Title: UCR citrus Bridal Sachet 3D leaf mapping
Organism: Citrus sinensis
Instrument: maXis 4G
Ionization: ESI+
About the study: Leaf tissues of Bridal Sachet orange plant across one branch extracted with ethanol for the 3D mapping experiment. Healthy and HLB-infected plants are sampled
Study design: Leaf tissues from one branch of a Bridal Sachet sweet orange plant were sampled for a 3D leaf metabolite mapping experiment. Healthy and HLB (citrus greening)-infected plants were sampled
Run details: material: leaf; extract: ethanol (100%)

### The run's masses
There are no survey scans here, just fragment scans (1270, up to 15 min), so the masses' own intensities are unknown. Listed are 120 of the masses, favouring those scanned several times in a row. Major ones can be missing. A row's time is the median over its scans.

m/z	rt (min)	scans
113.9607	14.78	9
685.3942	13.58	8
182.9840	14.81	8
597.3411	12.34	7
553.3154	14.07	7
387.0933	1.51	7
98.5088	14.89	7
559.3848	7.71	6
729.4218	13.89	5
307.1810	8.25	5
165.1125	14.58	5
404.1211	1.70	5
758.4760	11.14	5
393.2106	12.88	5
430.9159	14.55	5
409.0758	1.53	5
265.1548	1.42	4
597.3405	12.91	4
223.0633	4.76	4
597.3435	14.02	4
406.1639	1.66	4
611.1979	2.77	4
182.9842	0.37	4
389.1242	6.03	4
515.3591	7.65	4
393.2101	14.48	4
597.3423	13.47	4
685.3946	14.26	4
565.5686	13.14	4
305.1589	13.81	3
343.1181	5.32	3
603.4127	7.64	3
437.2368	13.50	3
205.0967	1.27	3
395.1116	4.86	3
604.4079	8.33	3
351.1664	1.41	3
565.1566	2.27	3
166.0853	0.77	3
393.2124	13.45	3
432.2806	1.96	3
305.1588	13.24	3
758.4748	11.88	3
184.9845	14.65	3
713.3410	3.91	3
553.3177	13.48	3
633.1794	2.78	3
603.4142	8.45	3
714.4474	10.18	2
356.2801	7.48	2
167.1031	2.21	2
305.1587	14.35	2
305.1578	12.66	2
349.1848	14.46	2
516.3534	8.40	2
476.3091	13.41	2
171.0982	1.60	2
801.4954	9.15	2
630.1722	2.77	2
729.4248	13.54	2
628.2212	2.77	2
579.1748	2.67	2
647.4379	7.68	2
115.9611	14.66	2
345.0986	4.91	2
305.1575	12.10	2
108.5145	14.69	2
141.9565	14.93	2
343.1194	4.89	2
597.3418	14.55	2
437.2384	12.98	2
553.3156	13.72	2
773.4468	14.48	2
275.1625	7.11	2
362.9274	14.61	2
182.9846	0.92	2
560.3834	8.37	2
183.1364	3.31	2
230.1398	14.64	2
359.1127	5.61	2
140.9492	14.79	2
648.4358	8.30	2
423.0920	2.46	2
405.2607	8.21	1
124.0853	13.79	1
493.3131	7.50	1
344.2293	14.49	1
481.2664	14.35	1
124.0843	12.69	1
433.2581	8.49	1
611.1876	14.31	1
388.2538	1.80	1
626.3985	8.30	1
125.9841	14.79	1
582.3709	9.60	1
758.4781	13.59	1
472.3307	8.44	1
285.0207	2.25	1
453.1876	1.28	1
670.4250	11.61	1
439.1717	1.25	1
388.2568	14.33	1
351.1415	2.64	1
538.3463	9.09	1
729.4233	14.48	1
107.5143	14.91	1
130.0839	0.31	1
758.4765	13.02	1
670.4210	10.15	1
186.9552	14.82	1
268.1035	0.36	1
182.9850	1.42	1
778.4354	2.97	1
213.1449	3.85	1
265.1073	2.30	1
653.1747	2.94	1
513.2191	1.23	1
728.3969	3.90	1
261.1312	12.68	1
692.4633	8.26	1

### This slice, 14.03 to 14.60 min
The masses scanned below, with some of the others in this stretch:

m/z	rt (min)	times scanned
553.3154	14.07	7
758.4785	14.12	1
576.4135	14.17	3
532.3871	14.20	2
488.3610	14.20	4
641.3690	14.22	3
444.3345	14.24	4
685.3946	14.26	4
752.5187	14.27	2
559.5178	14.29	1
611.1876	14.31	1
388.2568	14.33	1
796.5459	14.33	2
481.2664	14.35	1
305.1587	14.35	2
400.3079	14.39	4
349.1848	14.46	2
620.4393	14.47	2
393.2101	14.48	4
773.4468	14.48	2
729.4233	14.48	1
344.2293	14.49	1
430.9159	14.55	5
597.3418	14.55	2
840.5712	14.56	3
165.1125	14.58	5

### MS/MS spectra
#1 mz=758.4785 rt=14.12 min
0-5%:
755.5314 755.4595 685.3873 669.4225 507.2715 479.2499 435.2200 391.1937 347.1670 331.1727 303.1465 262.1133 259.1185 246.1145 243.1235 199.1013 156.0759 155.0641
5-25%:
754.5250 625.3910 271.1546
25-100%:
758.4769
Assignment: Ion formula probably C32H72NO18+. This ion alone may not settle the call.

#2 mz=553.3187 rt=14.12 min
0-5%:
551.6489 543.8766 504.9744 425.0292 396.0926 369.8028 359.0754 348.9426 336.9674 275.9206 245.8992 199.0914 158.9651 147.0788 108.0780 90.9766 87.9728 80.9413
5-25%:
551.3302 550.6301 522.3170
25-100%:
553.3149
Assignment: Ion formula probably C28H50KO8+. This ion alone may not settle the call.

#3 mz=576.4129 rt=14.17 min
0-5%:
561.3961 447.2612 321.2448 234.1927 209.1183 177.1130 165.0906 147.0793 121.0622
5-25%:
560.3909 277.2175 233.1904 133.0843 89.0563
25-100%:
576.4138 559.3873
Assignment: Likely Anapoe-X-114, CC(C)(C)CC(C)(C)c1ccc(OCCOCCOCCOCCOCCOCCOCCOCCO)cc1 (C30H54O9, [M+NH4]+). Confidence 0.75. Likely class: Benzene and substituted derivatives.
Peak assignments:
165.0906 C10H13O2+
177.1130 C8H17O4+
277.2175 C18H29O2+
447.2612 C22H39O9+
559.3873 C30H55O9+ (loss of NH3)
576.4138 C30H58NO9+ precursor
Possible structures for C30H54O9 [M+NH4]+ (probability):
0.75 Anapoe-X-114, CC(C)(C)CC(C)(C)c1ccc(OCCOCCOCCOCCOCCOCCOCCOCCO)cc1
0.04 CCCCCCCCc1ccc(OCCOCCOCCOCCOCCOCCOCCOCCO)cc1
0.21 not listed

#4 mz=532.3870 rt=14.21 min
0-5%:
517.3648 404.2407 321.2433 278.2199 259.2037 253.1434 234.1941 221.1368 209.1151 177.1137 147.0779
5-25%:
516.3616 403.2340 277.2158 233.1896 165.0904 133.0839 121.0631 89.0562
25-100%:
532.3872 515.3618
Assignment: Ion formula C28H54NO8+; adduct and structure open. Confidence 1.00.
Peak assignments:
165.0904 C10H13O2+
277.2158 C18H29O2+
403.2340 C20H35O8+
532.3872 C28H54NO8+ precursor

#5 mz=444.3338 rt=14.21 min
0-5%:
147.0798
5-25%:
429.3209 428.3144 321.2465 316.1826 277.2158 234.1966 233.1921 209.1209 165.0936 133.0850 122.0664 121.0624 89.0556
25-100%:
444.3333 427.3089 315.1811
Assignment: Ion formula C24H46NO6+; adduct and structure open. This scan alone may not settle the call.

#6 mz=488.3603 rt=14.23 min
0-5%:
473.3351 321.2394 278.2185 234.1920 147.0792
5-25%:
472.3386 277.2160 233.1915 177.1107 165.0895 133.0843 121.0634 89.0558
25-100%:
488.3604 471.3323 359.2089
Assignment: Likely CC(C)(C)CC(C)(C)c1ccc(OCCOCCOCCOCCOCCOCCO)cc1 (C26H46O7, [M+NH4]+). Confidence 0.76.
Peak assignments:
147.0792 C10H11O+
165.0895 C10H13O2+
471.3323 C26H47O7+ (loss of NH3)
488.3604 C26H50NO7+ precursor
Possible structures for C26H46O7 [M+NH4]+ (probability):
0.76 CC(C)(C)CC(C)(C)c1ccc(OCCOCCOCCOCCOCCOCCO)cc1
0.24 not listed

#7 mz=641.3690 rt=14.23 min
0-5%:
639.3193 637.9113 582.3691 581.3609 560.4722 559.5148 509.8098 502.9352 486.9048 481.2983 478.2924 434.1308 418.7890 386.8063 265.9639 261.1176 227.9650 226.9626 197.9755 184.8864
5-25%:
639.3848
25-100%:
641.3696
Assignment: Ion formula C32H58KO10+; adduct and structure open. This ion alone may not settle the call.

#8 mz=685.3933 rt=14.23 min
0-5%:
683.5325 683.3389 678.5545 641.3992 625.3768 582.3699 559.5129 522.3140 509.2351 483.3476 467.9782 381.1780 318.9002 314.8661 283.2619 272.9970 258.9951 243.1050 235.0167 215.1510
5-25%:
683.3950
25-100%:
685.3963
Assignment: Ion formula C34H62KO11+; adduct and structure open. This ion alone may not settle the call.

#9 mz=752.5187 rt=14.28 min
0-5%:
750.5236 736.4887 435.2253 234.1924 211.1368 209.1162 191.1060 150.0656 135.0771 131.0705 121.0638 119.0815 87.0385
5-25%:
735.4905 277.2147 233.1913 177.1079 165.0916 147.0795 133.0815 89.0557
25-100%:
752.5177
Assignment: Tentatively CC(C)(C)CC(C)(C)c1ccc(OCCOCCOCCOCCOCCOCCOCCOCCOCCOCCOCCOCCO)cc1 or a related isomer (C38H70O13, [M+NH4]+). Confidence 0.52.
Peak assignments:
131.0705 C6H11O3+
147.0795 C10H11O+
165.0916 C10H13O2+
191.1060 C12H15O2+
209.1162 C12H17O3+
277.2147 C18H29O2+
735.4905 C38H71O13+ (loss of NH3)
752.5177 C38H74NO13+ precursor
Possible structures for C38H70O13 [M+NH4]+ (probability):
0.46 CC(C)(C)CC(C)(C)c1ccc(OCCOCCOCCOCCOCCOCCOCCOCCOCCOCCOCCOCCO)cc1
0.12 CCCCCCCCc1ccc(OCCOCCOCCOCCOCCOCCOCCOCCOCCOCCOCCOCCO)cc1
0.42 not listed

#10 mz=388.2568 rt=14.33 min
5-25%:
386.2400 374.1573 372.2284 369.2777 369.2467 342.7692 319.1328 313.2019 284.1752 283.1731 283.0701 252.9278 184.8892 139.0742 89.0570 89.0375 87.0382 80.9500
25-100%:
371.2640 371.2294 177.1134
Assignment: Ion formula probably C16H38NO9+. This scan alone may not settle the call. Confidence 0.74.
Peak assignments:
89.0375 C7H5+
139.0742 C8H11O2+
283.1731 C12H27O7+
371.2294 C16H35O9+ (loss of NH3)

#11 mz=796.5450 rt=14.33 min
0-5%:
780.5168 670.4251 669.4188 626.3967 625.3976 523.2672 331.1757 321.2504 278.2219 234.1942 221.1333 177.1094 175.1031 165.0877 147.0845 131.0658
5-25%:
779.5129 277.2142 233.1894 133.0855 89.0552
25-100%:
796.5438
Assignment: Ion formula probably C40H78NO14+. Confidence 0.85.
Peak assignments:
221.1333 C17H17+
277.2142 C18H29O2+
331.1757 C16H27O7+
779.5129 C40H75O14+ (loss of NH3)
796.5438 C40H78NO14+ precursor

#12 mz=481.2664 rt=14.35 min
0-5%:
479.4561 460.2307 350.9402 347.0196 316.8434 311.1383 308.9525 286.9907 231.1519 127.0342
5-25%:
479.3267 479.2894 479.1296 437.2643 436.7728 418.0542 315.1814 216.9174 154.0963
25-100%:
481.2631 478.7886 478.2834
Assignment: Ion formula probably C20H42NaO11+. This ion alone may not settle the call. Much of the strong signal is not assigned to this ion.

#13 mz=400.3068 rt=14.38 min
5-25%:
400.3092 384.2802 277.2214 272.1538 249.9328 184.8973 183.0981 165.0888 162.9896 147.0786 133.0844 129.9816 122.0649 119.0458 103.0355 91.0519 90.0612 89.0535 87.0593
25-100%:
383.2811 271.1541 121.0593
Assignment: Ion formula C22H42NO5+; adduct and structure open. This scan alone may not settle the call. Confidence 0.95.
Peak assignments:
147.0786 C10H11O+
165.0888 C10H13O2+
271.1541 C14H23O5+
383.2811 C22H39O5+ (loss of NH3)

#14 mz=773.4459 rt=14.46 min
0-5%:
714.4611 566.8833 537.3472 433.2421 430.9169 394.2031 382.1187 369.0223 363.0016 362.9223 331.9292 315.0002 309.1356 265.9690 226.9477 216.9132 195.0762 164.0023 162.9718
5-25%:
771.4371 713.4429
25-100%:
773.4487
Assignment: Ion formula probably C41H66NaO12+. This scan alone may not settle the call.

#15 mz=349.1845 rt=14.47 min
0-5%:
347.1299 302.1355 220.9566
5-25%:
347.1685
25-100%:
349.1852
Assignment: Ion formula C14H30NaO8+; adduct and structure open. This ion alone may not settle the call.

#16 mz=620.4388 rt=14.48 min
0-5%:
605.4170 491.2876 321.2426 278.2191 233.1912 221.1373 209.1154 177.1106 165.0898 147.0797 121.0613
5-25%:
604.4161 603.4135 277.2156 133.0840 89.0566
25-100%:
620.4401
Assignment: [M+NH4]+ of C32H58O10; best candidate, uncertain: Igepal CA, CC(C)(C)CC(C)(C)c1ccc(OCCOCCOCCOCCOCCOCCOCCOCCOCCO)cc1. Confidence 0.60.
Peak assignments:
147.0797 C10H11O+
165.0898 C10H13O2+
177.1106 C8H17O4+
221.1373 C10H21O5+
277.2156 C18H29O2+
321.2426 C20H33O3+
491.2876 C24H43O10+
603.4135 C32H59O10+ (loss of NH3)
620.4401 C32H62NO10+ precursor
Possible structures for C32H58O10 [M+NH4]+ (probability):
0.60 Igepal CA, CC(C)(C)CC(C)(C)c1ccc(OCCOCCOCCOCCOCCOCCOCCOCCOCCO)cc1
0.13 CCCCCCCCc1ccc(OCCOCCOCCOCCOCCOCCOCCOCCOCCO)cc1
0.27 not listed

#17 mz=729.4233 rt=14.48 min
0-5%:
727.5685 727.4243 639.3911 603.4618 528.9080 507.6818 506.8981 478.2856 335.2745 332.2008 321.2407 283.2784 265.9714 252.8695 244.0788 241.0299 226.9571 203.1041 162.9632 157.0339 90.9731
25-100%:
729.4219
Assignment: Ion formula probably C39H62NaO11+. This scan alone may not settle the call.

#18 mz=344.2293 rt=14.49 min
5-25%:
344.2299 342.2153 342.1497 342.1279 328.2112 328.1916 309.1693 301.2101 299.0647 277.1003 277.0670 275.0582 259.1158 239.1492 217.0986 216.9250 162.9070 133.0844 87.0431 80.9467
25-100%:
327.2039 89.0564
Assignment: Ion formula C14H34NO8+; adduct and structure open. This scan alone may not settle the call.

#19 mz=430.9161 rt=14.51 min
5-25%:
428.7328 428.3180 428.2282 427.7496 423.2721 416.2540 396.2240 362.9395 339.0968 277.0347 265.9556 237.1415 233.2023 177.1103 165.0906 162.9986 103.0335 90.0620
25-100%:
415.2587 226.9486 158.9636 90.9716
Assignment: Likely salt cluster ion. This scan alone may not settle the call. Confidence 0.65.

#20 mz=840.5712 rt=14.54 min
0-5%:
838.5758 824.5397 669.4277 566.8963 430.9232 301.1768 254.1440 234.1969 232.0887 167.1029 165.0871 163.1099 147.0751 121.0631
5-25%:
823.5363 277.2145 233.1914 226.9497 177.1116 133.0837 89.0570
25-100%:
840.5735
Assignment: Ion formula C42H82NO15+; adduct and structure open. This scan alone may not settle the call.

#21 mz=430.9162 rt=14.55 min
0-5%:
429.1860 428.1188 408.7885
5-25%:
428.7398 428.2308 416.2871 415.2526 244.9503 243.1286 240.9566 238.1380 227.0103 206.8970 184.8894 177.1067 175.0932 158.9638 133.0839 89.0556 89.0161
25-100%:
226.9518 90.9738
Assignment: Likely salt cluster ion. This scan alone may not settle the call. Confidence 0.73.

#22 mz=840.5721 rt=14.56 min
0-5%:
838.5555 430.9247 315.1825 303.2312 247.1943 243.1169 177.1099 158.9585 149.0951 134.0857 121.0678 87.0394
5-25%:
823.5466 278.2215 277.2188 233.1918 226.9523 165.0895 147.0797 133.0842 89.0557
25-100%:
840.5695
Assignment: Ion formula C42H82NO15+; adduct and structure open. This scan alone may not settle the call.

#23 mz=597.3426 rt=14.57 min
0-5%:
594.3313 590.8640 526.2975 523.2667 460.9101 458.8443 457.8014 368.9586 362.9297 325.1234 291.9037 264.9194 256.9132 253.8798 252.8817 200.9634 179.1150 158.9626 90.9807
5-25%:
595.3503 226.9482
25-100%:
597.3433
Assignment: Ion formula C30H54KO9+; adduct and structure open. This ion alone may not settle the call.

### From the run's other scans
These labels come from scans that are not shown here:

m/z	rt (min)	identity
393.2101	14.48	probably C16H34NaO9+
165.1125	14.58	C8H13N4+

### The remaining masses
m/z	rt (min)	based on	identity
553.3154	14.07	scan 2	tentatively C28H50KO8+
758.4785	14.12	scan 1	tentatively C32H72NO18+
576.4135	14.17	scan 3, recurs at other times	likely Anapoe-X-114, C30H54O9 [M+NH4]+, usually a lab contaminant (perhaps background, or a peak's tail)
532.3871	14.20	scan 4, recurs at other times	C28H54NO8+ (perhaps background, or a peak's tail)
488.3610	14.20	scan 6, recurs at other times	likely CC(C)(C)CC(C)(C)c1ccc(OCCOCCOCCOCCOCCOCCO)cc1, C26H46O7 [M+NH4]+, usually a lab contaminant (perhaps background, or a peak's tail)
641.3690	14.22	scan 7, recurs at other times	probably C32H58KO10+ (perhaps background, or a peak's tail)
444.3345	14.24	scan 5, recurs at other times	probably C24H46NO6+ (perhaps background, or a peak's tail)
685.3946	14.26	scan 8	probably C34H62KO11+
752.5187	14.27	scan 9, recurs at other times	tentatively CC(C)(C)CC(C)(C)c1ccc(OCCOCCOCCOCCOCCOCCOCCOCCOCCOCCOCCOCCO)cc1 or an isomer, C38H70O13 [M+NH4]+, usually a lab contaminant (perhaps background, or a peak's tail)
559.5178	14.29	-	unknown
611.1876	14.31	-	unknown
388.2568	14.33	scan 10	tentatively C16H38NO9+
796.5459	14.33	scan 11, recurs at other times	tentatively C40H78NO14+ (perhaps background, or a peak's tail)
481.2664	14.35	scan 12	tentatively C20H42NaO11+ (the spectrum may be mixed)
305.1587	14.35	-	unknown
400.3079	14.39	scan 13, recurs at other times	probably C22H42NO5+ (perhaps background, or a peak's tail)
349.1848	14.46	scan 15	probably C14H30NaO8+
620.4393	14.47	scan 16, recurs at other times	tentatively Igepal CA, C32H58O10 [M+NH4]+, usually a lab contaminant (perhaps background, or a peak's tail)
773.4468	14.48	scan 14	tentatively C41H66NaO12+
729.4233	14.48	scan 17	tentatively C39H62NaO11+
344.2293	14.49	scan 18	probably C14H34NO8+
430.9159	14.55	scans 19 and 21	probably a salt cluster ion
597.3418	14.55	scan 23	probably C30H54KO9+
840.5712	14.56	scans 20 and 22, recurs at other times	probably C42H82NO15+ (perhaps background, or a peak's tail)